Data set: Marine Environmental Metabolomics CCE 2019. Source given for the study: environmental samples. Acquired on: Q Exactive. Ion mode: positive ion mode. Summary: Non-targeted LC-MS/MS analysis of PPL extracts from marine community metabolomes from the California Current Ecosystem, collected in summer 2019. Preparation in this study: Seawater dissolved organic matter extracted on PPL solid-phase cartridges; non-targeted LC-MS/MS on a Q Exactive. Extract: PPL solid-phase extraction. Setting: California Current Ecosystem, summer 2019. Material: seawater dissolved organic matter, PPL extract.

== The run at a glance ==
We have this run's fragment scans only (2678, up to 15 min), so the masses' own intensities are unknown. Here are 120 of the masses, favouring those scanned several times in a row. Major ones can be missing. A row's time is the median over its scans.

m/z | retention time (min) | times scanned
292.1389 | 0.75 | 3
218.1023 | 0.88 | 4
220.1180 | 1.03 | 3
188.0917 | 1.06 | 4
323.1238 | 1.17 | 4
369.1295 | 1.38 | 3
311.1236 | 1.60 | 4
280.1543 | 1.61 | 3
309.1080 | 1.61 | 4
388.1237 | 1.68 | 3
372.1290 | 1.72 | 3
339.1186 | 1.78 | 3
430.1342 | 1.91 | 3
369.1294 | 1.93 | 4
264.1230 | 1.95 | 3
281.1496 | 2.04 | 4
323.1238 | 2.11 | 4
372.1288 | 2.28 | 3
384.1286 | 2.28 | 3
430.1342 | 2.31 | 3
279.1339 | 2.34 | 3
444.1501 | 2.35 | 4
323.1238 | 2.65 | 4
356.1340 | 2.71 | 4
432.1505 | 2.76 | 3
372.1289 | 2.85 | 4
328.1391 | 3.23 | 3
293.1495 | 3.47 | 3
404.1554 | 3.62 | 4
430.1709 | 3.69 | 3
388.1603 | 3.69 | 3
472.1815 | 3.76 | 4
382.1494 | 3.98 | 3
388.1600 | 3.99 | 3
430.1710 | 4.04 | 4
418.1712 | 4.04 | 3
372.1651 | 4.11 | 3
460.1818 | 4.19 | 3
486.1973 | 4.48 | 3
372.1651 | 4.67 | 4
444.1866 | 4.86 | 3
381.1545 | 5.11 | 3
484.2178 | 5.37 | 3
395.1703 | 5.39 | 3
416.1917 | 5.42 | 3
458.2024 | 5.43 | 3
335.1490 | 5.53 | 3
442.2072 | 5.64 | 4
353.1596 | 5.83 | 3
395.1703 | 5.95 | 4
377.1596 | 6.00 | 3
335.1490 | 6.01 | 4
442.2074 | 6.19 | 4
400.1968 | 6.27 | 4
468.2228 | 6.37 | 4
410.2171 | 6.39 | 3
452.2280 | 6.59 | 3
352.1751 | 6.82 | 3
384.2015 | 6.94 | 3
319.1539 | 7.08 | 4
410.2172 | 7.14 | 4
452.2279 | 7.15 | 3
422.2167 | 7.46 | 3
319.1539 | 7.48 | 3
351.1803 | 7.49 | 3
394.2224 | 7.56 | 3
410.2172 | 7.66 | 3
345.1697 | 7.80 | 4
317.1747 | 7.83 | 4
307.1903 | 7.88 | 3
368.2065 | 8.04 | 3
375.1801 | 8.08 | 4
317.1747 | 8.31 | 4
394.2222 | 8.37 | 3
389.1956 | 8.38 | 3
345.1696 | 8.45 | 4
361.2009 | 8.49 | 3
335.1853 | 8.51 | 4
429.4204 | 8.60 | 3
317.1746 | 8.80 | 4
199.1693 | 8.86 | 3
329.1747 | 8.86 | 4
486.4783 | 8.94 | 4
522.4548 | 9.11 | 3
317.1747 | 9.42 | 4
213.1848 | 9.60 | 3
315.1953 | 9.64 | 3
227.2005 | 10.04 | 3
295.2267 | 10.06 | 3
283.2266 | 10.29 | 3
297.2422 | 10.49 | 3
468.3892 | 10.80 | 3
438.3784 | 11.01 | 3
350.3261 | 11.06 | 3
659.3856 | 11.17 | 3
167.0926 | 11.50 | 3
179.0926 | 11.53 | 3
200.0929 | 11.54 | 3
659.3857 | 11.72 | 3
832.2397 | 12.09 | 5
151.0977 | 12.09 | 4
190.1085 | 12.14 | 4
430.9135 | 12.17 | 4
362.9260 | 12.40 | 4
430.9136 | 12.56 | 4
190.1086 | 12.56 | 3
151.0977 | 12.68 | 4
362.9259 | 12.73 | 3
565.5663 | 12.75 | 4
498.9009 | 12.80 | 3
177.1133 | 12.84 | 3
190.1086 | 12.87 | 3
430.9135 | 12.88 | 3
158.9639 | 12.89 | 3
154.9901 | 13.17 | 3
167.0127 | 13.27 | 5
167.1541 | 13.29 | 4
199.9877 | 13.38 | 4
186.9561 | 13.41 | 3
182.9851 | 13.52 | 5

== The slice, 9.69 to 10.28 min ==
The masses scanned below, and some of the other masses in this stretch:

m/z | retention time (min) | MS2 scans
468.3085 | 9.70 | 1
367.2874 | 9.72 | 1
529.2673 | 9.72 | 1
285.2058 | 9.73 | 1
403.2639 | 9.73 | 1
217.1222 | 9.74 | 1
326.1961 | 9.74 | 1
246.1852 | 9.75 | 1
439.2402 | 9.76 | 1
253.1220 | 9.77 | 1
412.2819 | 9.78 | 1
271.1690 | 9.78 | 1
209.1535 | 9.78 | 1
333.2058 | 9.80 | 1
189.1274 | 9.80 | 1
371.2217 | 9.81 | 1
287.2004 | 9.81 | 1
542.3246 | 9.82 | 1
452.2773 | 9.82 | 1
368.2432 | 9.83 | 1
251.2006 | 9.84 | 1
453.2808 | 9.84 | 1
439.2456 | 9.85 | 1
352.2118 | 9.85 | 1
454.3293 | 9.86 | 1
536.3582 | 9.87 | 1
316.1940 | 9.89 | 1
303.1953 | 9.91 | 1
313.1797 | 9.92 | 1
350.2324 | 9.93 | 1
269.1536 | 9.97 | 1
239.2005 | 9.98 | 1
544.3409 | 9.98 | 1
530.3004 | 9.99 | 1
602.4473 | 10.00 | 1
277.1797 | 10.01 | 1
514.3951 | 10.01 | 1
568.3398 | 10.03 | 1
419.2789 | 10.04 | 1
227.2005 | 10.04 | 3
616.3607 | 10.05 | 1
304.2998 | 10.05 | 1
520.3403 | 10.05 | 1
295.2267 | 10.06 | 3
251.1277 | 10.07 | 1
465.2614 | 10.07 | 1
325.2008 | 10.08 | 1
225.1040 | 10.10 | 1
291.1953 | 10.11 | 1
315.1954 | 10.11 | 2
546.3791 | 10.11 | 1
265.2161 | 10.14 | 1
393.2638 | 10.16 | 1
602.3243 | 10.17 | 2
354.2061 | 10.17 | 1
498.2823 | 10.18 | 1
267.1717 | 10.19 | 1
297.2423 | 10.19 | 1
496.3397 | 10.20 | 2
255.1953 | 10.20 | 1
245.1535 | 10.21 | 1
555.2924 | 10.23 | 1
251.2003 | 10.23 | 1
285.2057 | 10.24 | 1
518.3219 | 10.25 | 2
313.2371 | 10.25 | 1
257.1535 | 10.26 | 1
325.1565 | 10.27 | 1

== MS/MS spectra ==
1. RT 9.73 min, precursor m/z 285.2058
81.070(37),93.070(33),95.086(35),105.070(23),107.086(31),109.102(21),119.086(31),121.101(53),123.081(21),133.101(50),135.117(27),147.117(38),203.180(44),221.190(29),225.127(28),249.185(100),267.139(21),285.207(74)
Composition C16H29O4+; not identified further. Estimated probability 1.00.
Peak assignments: 285.207 C16H29O4+ (precursor); 249.185 C16H25O2+ loss of 2 H2O; 221.190 C15H25O+ loss of CH2O2 + H2O; 203.180 C15H23+; 147.117 C11H15+; 135.117 C10H15+ loss of C6H14O4; 123.081 C8H11O+ loss of C8H18O3; 121.101 C9H13+ loss of C7H16O4; 119.086 C9H11+; 109.102 C8H13+ loss of C8H16O4; 107.086 C8H11+ loss of C8H18O4; 105.070 C8H9+; 95.086 C7H11+ loss of C9H18O4; 93.070 C7H9+ loss of C9H20O4; 81.070 C6H9+

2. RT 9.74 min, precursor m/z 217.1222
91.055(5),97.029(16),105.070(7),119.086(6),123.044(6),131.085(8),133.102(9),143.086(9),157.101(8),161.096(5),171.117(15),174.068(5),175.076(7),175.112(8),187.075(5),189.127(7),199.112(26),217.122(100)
Composition C14H17O2+; not identified further. Estimated probability 1.00.
Peak assignments: 217.122 C14H17O2+ (precursor); 199.112 C14H15O+ loss of H2O; 189.127 C13H17O+ loss of CO; 187.075 C12H11O2+ loss of C2H6; 175.112 C12H15O+ loss of C2H2O; 175.076 C11H11O2+ loss of C3H6; 174.068 C11H10O2+•; 171.117 C13H15+ loss of CH2O2; 161.096 C11H13O+ loss of C3H4O; 143.086 C11H11+ loss of C3H6O2; 131.085 C10H11+ loss of C4H6O2; 123.044 C7H7O2+ loss of C7H10; 119.086 C9H11+ loss of C5H6O2; 105.070 C8H9+ loss of C6H8O2; 97.029 C5H5O2+ loss of C9H12; 91.055 C7H7+ loss of C7H10O2

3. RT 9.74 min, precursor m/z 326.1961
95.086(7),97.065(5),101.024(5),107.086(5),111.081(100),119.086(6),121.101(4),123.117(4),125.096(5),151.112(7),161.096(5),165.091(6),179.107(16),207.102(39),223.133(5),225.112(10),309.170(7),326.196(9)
Tentative composition C17H28NO5+. Estimated probability 0.88.
Peak assignments: 326.196 C17H28NO5+ (precursor); 309.170 C17H25O5+ loss of NH3; 225.112 C12H17O4+ loss of C5H11NO; 223.133 C13H19O3+ loss of C4H9NO2; 207.102 C12H15O3+ loss of C5H13NO2; 179.107 C11H15O2+ loss of C6H13NO3; 165.091 C10H13O2+ loss of C7H15NO3; 161.096 C11H13O+ loss of C6H15NO4; 151.112 C10H15O+ loss of C7H13NO4; 125.096 C8H13O+; 123.117 C9H15+; 121.101 C9H13+; 119.086 C9H11+; 111.081 C7H11O+; 107.086 C8H11+; 101.024 C4H5O3+; 97.065 C6H9O+; 95.086 C7H11+

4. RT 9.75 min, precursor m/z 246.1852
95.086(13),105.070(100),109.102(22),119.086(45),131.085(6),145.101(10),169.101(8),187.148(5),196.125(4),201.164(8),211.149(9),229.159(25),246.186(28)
Composition C16H24NO+; not identified further. Estimated probability 1.00.
Peak assignments: 246.186 C16H24NO+ (precursor); 229.159 C16H21O+ loss of NH3; 211.149 C16H19+ loss of H2O + NH3; 201.164 C15H21+ loss of CH3NO; 187.148 C14H19+ loss of C2H5NO; 169.101 C13H13+; 131.085 C10H11+ loss of C6H13NO; 119.086 C9H11+ loss of C7H13NO; 109.102 C8H13+ loss of C8H11NO; 105.070 C8H9+ loss of C8H15NO; 95.086 C7H11+ loss of C9H13NO

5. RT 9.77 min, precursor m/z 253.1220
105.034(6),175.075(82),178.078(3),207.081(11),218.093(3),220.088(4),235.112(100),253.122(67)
Composition C17H17O2+; not identified further. Estimated probability 1.00.
Peak assignments: 253.122 C17H17O2+ (precursor); 235.112 C17H15O+ loss of H2O; 207.081 C15H11O+ loss of C2H6O; 175.075 C11H11O2+ loss of C6H6; 105.034 C7H5O+ loss of C10H12O

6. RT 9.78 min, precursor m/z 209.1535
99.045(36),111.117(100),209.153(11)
Composition C13H21O2+; not identified further. Estimated probability 0.98.
Peak assignments: 209.153 C13H21O2+ (precursor); 111.117 C8H15+ loss of C5H6O2; 99.045 C5H7O2+ loss of C8H14

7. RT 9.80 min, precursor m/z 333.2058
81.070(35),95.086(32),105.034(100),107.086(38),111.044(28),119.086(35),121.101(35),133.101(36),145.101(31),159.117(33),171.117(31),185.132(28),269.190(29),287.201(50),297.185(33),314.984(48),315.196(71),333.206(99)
Composition C20H29O4+; not identified further. Estimated probability 1.00.
Peak assignments: 333.206 C20H29O4+ (precursor); 315.196 C20H27O3+ loss of H2O; 297.185 C20H25O2+ loss of 2 H2O; 287.201 C19H27O2+ loss of CH2O2; 269.190 C19H25O+ loss of CH2O2 + H2O; 185.132 C14H17+ loss of C6H12O4; 171.117 C13H15+ loss of C7H14O4; 159.117 C12H15+ loss of C8H14O4; 121.101 C9H13+; 119.086 C9H11+; 111.044 C6H7O2+; 107.086 C8H11+; 105.034 C7H5O+; 95.086 C7H11+; 81.070 C6H9+

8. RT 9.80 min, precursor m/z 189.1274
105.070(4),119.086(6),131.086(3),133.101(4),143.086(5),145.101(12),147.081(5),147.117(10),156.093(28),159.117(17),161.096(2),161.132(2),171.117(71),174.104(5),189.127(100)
Composition C13H17O+; not identified further. Estimated probability 1.00.
Peak assignments: 189.127 C13H17O+ (precursor); 171.117 C13H15+ loss of H2O; 159.117 C12H15+ loss of CH2O; 156.093 C12H12+•; 147.117 C11H15+ loss of C2H2O; 147.081 C10H11O+ loss of C3H6; 143.086 C11H11+ loss of C2H6O; 119.086 C9H11+ loss of C4H6O; 105.070 C8H9+ loss of C5H8O

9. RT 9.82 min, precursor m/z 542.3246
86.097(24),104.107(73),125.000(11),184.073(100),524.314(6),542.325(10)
Lipid: LPC 20:5 (C28H48NO7P, [M+H]+).
Peak assignments: 542.325 C28H49NO7P+ (precursor); 524.314 C28H47NO6P+ loss of H2O; 184.073 C5H15NO4P+; 125.000 C2H6O4P+; 104.107 C5H14NO+; 86.097 C5H12N+

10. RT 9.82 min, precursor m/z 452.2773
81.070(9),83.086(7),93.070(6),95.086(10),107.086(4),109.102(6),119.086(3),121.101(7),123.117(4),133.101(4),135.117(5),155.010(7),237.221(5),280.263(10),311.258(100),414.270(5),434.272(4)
[M+H]+ of LPE 16:1, C21H42NO7P (rule-based lipid annotation).
Peak assignments: 311.258 C19H35O3+ loss of C2H8NO4P; 155.010 C3H8O5P+; 135.117 C10H15+; 121.101 C9H13+; 109.102 C8H13+; 95.086 C7H11+; 93.070 C7H9+; 83.086 C6H11+; 81.070 C6H9+

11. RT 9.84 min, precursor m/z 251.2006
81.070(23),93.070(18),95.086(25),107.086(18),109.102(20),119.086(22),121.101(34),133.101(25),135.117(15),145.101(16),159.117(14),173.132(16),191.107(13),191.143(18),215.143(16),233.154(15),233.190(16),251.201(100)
Composition C16H27O2+; not identified further. Estimated probability 1.00.
Peak assignments: 251.201 C16H27O2+ (precursor); 233.190 C16H25O+ loss of H2O; 191.143 C13H19O+ loss of C3H8O; 173.132 C13H17+; 135.117 C10H15+ loss of C6H12O2; 121.101 C9H13+ loss of C7H14O2; 119.086 C9H11+ loss of C7H16O2; 109.102 C8H13+ loss of C8H14O2; 107.086 C8H11+ loss of C8H16O2; 95.086 C7H11+ loss of C9H16O2; 93.070 C7H9+ loss of C9H18O2; 81.070 C6H9+ loss of C10H18O2

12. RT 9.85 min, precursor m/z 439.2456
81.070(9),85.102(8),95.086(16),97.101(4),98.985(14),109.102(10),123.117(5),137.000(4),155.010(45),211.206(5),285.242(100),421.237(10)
Composition C20H40O8P+; not identified further. Estimated probability 0.97. Likely class: Glycerophospholipids.
Peak assignments: 421.237 C20H38O7P+ loss of H2O; 285.242 C17H33O3+ loss of C3H7O5P; 211.206 C14H27O+; 155.010 C3H8O5P+; 123.117 C9H15+; 109.102 C8H13+; 98.985 H4O4P+; 95.086 C7H11+; 85.102 C6H13+; 81.070 C6H9+

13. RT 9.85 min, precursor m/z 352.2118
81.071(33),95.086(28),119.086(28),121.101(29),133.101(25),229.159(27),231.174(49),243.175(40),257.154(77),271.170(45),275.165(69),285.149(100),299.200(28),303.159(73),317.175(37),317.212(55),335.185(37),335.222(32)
C19H30NO5+; most likely C19H26O5 as [M+NH4]+. No structure assigned. Estimated probability 0.98.
Peak assignments: 317.175 C19H25O4+ loss of H2O + NH3; 303.159 C18H23O4+; 285.149 C18H21O3+; 275.165 C17H23O3+ loss of C2H7NO2; 271.170 C18H23O2+; 257.154 C17H21O2+; 243.175 C17H23O+ loss of C2H7NO4; 229.159 C16H21O+ loss of C3H9NO4; 121.101 C9H13+; 119.086 C9H11+; 95.086 C7H11+; 81.071 C6H9+

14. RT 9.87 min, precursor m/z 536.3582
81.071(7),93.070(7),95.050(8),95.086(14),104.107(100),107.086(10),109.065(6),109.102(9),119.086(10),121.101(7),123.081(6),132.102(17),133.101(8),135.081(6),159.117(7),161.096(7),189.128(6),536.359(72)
Composition C30H50NO7+; not identified further. Estimated probability 0.99.
Peak assignments: 536.359 C30H50NO7+ (precursor); 189.128 C13H17O+; 161.096 C11H13O+; 159.117 C12H15+; 135.081 C9H11O+; 132.102 C6H14NO2+; 123.081 C8H11O+; 121.101 C9H13+; 119.086 C9H11+; 109.102 C8H13+; 109.065 C7H9O+; 107.086 C8H11+; 104.107 C5H14NO+; 95.086 C7H11+; 95.050 C6H7O+; 93.070 C7H9+; 81.071 C6H9+

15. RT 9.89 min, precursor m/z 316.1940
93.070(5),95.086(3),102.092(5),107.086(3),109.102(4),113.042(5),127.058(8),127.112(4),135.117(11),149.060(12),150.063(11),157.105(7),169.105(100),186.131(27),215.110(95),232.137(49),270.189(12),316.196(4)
C16H30NO3S+; most likely C16H29NO3S as [M+H]+. No structure assigned. Estimated probability 0.94.
Peak assignments: 316.196 C16H30NO3S+ (precursor); 270.189 C15H28NOS+ loss of CH2O2; 232.137 C11H22NO2S+ loss of C5H8O; 215.110 C11H19O2S+ loss of C5H11NO; 186.131 C10H20NS+ loss of C6H10O3; 169.105 C10H17S+ loss of C6H13NO3; 149.060 C9H9O2+; 135.117 C10H15+ loss of C6H15NO3S; 127.058 C7H11S+ loss of C9H19NO3; 113.042 C6H9S+; 102.092 C5H12NO+; 93.070 C7H9+

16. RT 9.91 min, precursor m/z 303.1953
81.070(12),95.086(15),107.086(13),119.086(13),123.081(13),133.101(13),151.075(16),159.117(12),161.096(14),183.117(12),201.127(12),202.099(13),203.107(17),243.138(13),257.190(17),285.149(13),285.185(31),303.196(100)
Composition C19H27O3+; not identified further. May be an in-source fragment. Estimated probability 1.00.
Peak assignments: 303.196 C19H27O3+ (precursor); 285.185 C19H25O2+ loss of H2O; 257.190 C18H25O+ loss of CH2O2; 203.107 C13H15O2+ loss of C6H12O; 202.099 C13H14O2+•; 201.127 C14H17O+ loss of C5H10O2; 183.117 C14H15+ loss of C5H12O3; 161.096 C11H13O+ loss of C8H14O2; 159.117 C12H15+ loss of C7H12O3; 151.075 C9H11O2+ loss of C10H16O; 123.081 C8H11O+ loss of C11H16O2; 119.086 C9H11+ loss of C10H16O3; 107.086 C8H11+ loss of C11H16O3; 95.086 C7H11+; 81.070 C6H9+

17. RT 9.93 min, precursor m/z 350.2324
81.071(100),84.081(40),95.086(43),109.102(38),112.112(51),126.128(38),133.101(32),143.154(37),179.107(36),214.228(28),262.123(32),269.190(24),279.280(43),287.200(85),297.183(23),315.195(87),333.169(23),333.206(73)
Composition C20H32NO4+; not identified further. Estimated probability 1.00.
Peak assignments: 333.206 C20H29O4+ loss of NH3; 315.195 C20H27O3+ loss of H2O + NH3; 269.190 C19H25O+; 179.107 C11H15O2+ loss of C9H17NO2; 109.102 C8H13+; 95.086 C7H11+; 81.071 C6H9+

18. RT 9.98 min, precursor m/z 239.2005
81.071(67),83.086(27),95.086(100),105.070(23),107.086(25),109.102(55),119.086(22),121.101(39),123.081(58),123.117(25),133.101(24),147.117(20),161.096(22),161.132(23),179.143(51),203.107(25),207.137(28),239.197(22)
C15H27O2+; most likely C15H26O2 as [M+H]+. No structure assigned. Estimated probability 0.74.
Peak assignments: 179.143 C12H19O+ loss of C3H8O; 161.132 C12H17+; 123.117 C9H15+ loss of C6H12O2; 123.081 C8H11O+ loss of C7H16O; 121.101 C9H13+ loss of C6H14O2; 119.086 C9H11+; 109.102 C8H13+ loss of C7H14O2; 107.086 C8H11+ loss of C7H16O2; 105.070 C8H9+; 95.086 C7H11+ loss of C8H16O2; 83.086 C6H11+ loss of C9H16O2; 81.071 C6H9+ loss of C9H18O2

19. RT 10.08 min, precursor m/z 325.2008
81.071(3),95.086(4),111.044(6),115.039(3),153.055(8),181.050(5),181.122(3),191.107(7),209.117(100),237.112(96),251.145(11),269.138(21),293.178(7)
C18H29O5+; most likely C18H28O5 as [M+H]+. No structure assigned. Estimated probability 0.82.
Peak assignments: 237.112 C13H17O4+ loss of C5H12O; 209.117 C12H17O3+ loss of C6H12O2; 191.107 C12H15O2+ loss of C6H14O3; 181.050 C9H9O4+ loss of C9H20O; 153.055 C8H9O3+ loss of C10H20O2; 111.044 C6H7O2+; 95.086 C7H11+

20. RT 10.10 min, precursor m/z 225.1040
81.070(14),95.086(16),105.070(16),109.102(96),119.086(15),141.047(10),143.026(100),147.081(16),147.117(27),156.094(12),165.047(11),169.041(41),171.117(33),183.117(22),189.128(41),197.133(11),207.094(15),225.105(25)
C13H18ClO+; most likely C13H17ClO as [M+H]+. No structure assigned. Estimated probability 0.78.
Peak assignments: 225.105 C13H18ClO+ (precursor); 207.094 C13H16Cl+ loss of H2O; 189.128 C13H17O+ loss of HCl; 171.117 C13H15+; 169.041 C9H10ClO+ loss of C4H8; 165.047 C10H10Cl+ loss of C3H8O; 147.117 C11H15+ loss of C2H3ClO; 147.081 C10H11O+ loss of C3H7Cl; 143.026 C7H8ClO+ loss of C6H10; 141.047 C8H10Cl+ loss of C5H8O; 119.086 C9H11+ loss of C4H7ClO; 109.102 C8H13+ loss of C5H5ClO; 105.070 C8H9+ loss of C5H9ClO; 95.086 C7H11+ loss of C6H7ClO; 81.070 C6H9+ loss of C7H9ClO

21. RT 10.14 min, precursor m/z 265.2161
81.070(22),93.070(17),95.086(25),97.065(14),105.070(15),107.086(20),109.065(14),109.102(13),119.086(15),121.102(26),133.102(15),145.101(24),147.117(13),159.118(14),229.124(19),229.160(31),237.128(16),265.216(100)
Composition C17H29O2+; not identified further. Estimated probability 1.00.
Peak assignments: 265.216 C17H29O2+ (precursor); 147.117 C11H15+ loss of C6H14O2; 121.102 C9H13+ loss of C8H16O2; 119.086 C9H11+ loss of C8H18O2; 109.102 C8H13+ loss of C9H16O2; 109.065 C7H9O+ loss of C10H20O; 107.086 C8H11+ loss of C9H18O2; 105.070 C8H9+ loss of C9H20O2; 97.065 C6H9O+ loss of C11H20O; 95.086 C7H11+ loss of C10H18O2; 93.070 C7H9+ loss of C10H20O2; 81.070 C6H9+ loss of C11H20O2
Ranked candidates for C17H28O2 [M+H]+: 0.16 3,7,11-Trimethyl-2,6,10-dodecatrienyl acetate, CC(=O)OCC=C(C)CCC=C(C)CCC=C(C)C; 0.84 none of these

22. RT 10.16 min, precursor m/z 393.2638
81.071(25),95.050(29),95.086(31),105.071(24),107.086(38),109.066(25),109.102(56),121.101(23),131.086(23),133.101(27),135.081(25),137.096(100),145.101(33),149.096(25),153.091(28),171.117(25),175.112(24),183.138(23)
C23H37O5+; most likely C23H36O5 as [M+H]+. No structure assigned. A better scan would help confirm this. Estimated probability 0.82.
Peak assignments: 183.138 C11H19O2+; 175.112 C12H15O+; 171.117 C13H15+; 153.091 C9H13O2+; 149.096 C10H13O+; 137.096 C9H13O+; 135.081 C9H11O+; 131.086 C10H11+; 121.101 C9H13+; 109.102 C8H13+; 109.066 C7H9O+; 107.086 C8H11+; 105.071 C8H9+; 95.086 C7H11+; 95.050 C6H7O+; 81.071 C6H9+

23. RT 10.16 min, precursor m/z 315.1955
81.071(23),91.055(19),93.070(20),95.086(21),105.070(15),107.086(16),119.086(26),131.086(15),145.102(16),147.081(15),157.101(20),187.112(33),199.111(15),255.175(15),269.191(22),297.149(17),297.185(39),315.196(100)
Composition C20H27O3+; not identified further. Estimated probability 1.00.
Peak assignments: 315.196 C20H27O3+ (precursor); 297.185 C20H25O2+ loss of H2O; 269.191 C19H25O+ loss of CH2O2; 255.175 C18H23O+ loss of C2H4O2; 187.112 C13H15O+ loss of C7H12O2; 147.081 C10H11O+ loss of C10H16O2; 131.086 C10H11+ loss of C10H16O3; 119.086 C9H11+ loss of C11H16O3; 107.086 C8H11+; 105.070 C8H9+; 95.086 C7H11+; 93.070 C7H9+; 91.055 C7H7+; 81.071 C6H9+

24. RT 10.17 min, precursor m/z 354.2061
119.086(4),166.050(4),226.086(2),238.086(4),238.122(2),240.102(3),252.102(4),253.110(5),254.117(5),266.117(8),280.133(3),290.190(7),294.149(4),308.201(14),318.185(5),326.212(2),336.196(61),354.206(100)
Composition C22H28NO3+; not identified further.

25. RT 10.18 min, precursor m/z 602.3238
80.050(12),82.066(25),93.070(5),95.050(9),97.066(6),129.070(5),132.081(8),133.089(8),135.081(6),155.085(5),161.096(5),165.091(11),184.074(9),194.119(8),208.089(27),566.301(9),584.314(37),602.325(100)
Losses from the precursor: H2O to 584.314. By mass alone: 155.085 C12H11+, 135.081 C9H11O+, 132.081 C9H10N+, 129.070 C10H9+, 97.066 C6H9O+, 95.050 C6H7O+, 93.070 C7H9+, 82.066 C5H8N+, 80.050 C5H6N+. Formula candidates: C35H44N3O6+, score 0.13.

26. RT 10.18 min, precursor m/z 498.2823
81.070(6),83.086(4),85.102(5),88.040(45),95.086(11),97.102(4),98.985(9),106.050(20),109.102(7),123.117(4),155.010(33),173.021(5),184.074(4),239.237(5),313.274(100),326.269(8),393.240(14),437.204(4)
A weak lead: LPS 16:0, C22H44NO9P, [M+H]+. Estimated probability 0.54.
Peak assignments: 326.269 C19H36NO3+ loss of C3H9O6P; 313.274 C19H37O3+ loss of C3H8NO6P; 239.237 C16H31O+; 173.021 C3H10O6P+; 155.010 C3H8O5P+; 123.117 C9H15+; 109.102 C8H13+; 106.050 C3H8NO3+; 98.985 H4O4P+; 95.086 C7H11+; 88.040 C3H6NO2+; 85.102 C6H13+; 83.086 C6H11+; 81.070 C6H9+

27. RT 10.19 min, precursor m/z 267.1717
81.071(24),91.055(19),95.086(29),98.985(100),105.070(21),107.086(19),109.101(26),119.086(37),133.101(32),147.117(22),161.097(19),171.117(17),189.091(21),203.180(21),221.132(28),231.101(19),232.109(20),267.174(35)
Tentatively Tributyl phosphate, CCCCOP(=O)(OCCCC)OCCCC (C12H27O4P, [M+H]+). A better scan would help confirm this. Estimated probability 0.61.
Peak assignments: 267.174 C12H28O4P+ (precursor); 147.117 C11H15+; 119.086 C9H11+; 109.101 C8H13+; 107.086 C8H11+; 105.070 C8H9+; 98.985 H4O4P+ loss of C12H24; 95.086 C7H11+; 91.055 C7H7+; 81.071 C6H9+
Ranked candidates for C12H27O4P [M+H]+: 0.61 Tributyl phosphate, CCCCOP(=O)(OCCCC)OCCCC; 0.03 Triisobutyl phosphate, CC(C)COP(=O)(OCC(C)C)OCC(C)C; 0.36 none of these

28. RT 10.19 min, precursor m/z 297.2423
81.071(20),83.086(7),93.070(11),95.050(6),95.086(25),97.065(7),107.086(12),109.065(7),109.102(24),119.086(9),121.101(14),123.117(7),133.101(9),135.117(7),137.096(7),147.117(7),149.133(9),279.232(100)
Composition C18H33O3+; not identified further. Estimated probability 1.00.
Peak assignments: 279.232 C18H31O2+ loss of H2O; 149.133 C11H17+ loss of C7H16O3; 147.117 C11H15+; 137.096 C9H13O+ loss of C9H20O2; 135.117 C10H15+ loss of C8H18O3; 123.117 C9H15+ loss of C9H18O3; 121.101 C9H13+ loss of C9H20O3; 119.086 C9H11+; 109.102 C8H13+ loss of C10H20O3; 109.065 C7H9O+ loss of C11H24O2; 107.086 C8H11+ loss of C10H22O3; 97.065 C6H9O+; 95.086 C7H11+; 95.050 C6H7O+; 93.070 C7H9+; 83.086 C6H11+; 81.071 C6H9+

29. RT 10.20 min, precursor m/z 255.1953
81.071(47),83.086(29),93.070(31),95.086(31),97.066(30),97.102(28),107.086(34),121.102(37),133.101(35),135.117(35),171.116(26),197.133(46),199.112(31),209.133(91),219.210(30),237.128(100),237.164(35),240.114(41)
Composition C15H27O3+; not identified further. Estimated probability 0.97.
Peak assignments: 171.116 C13H15+; 135.117 C10H15+ loss of C5H12O3; 121.102 C9H13+ loss of C6H14O3; 107.086 C8H11+ loss of C7H16O3; 97.102 C7H13+ loss of C8H14O3; 97.066 C6H9O+ loss of C9H18O2; 95.086 C7H11+ loss of C8H16O3; 93.070 C7H9+ loss of C8H18O3; 83.086 C6H11+ loss of C9H16O3; 81.071 C6H9+ loss of C9H18O3

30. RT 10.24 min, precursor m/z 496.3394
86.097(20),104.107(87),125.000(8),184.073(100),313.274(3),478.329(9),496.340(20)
Level 3: LPC 16:0 | C24H50NO7P | [M+H]+.
Peak assignments: 496.340 C24H51NO7P+ (precursor); 478.329 C24H49NO6P+ loss of H2O; 184.073 C5H15NO4P+; 125.000 C2H6O4P+; 104.107 C5H14NO+; 86.097 C5H12N+

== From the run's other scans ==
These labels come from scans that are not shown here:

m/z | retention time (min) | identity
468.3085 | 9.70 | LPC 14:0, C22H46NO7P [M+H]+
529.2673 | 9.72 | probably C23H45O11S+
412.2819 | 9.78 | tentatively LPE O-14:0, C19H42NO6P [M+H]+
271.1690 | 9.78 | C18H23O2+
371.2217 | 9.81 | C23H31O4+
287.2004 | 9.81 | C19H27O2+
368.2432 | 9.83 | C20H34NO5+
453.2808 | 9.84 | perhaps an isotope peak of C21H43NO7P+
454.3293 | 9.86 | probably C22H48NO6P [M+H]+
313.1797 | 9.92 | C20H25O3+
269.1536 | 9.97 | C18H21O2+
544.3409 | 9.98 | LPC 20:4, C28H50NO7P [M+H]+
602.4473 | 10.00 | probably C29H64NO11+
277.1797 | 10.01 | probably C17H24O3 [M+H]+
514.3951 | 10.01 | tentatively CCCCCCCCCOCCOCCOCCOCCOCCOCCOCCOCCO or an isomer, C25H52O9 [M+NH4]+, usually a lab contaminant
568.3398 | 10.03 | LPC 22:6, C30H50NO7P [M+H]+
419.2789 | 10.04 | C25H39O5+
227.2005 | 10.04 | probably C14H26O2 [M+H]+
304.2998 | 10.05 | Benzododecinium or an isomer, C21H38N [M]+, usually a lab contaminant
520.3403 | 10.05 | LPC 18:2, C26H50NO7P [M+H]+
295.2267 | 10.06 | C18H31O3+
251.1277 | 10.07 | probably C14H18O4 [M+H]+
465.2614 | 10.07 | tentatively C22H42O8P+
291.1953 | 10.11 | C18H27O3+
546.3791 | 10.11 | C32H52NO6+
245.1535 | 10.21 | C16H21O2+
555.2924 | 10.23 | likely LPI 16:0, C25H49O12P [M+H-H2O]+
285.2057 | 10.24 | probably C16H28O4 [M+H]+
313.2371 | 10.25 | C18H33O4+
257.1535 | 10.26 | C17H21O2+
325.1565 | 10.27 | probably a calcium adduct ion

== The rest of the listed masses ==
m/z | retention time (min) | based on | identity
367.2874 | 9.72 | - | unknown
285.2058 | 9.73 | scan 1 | C16H29O4+
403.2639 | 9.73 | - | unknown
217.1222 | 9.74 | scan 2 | C14H17O2+
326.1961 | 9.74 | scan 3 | tentatively C17H28NO5+
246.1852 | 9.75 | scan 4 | C16H24NO+
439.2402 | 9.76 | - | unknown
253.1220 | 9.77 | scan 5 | C17H17O2+
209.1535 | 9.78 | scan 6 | C13H21O2+
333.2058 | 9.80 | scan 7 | C20H29O4+
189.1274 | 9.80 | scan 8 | C13H17O+
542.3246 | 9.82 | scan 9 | LPC 20:5, C28H48NO7P [M+H]+
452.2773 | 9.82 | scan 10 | LPE 16:1, C21H42NO7P [M+H]+
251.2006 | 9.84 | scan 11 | C16H27O2+
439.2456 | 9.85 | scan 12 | C20H40O8P+
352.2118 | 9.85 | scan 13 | probably C19H26O5 [M+NH4]+
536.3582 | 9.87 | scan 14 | C30H50NO7+
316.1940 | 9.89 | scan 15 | probably C16H29NO3S [M+H]+
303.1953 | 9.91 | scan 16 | C19H27O3+
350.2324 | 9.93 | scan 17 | C20H32NO4+
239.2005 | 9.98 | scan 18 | probably C15H26O2 [M+H]+
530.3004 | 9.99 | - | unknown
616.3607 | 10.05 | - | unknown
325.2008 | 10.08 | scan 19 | probably C18H28O5 [M+H]+
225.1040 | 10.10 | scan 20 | probably C13H17ClO [M+H]+
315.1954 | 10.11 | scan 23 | C20H27O3+
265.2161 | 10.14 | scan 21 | C17H29O2+
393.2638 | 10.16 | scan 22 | probably C23H36O5 [M+H]+
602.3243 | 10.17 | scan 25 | unknown
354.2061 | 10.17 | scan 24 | probably C22H28NO3+
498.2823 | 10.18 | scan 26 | tentatively LPS 16:0, C22H44NO9P [M+H]+
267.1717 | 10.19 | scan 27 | tentatively Tributyl phosphate, C12H27O4P [M+H]+, usually a lab contaminant
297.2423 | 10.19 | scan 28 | C18H33O3+
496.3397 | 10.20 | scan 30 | LPC 16:0, C24H50NO7P [M+H]+
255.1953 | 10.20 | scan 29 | C15H27O3+
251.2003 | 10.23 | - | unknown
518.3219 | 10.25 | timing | probably [M+Na]+ of the molecule that gives 496.3397 (LPC 16:0)

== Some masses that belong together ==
- At 10.20 min, 2 masses probably come from one molecule, LPC 16:0 (C24H50NO7P): 496.3397 [M+H]+ and 518.3219 [M+Na]+.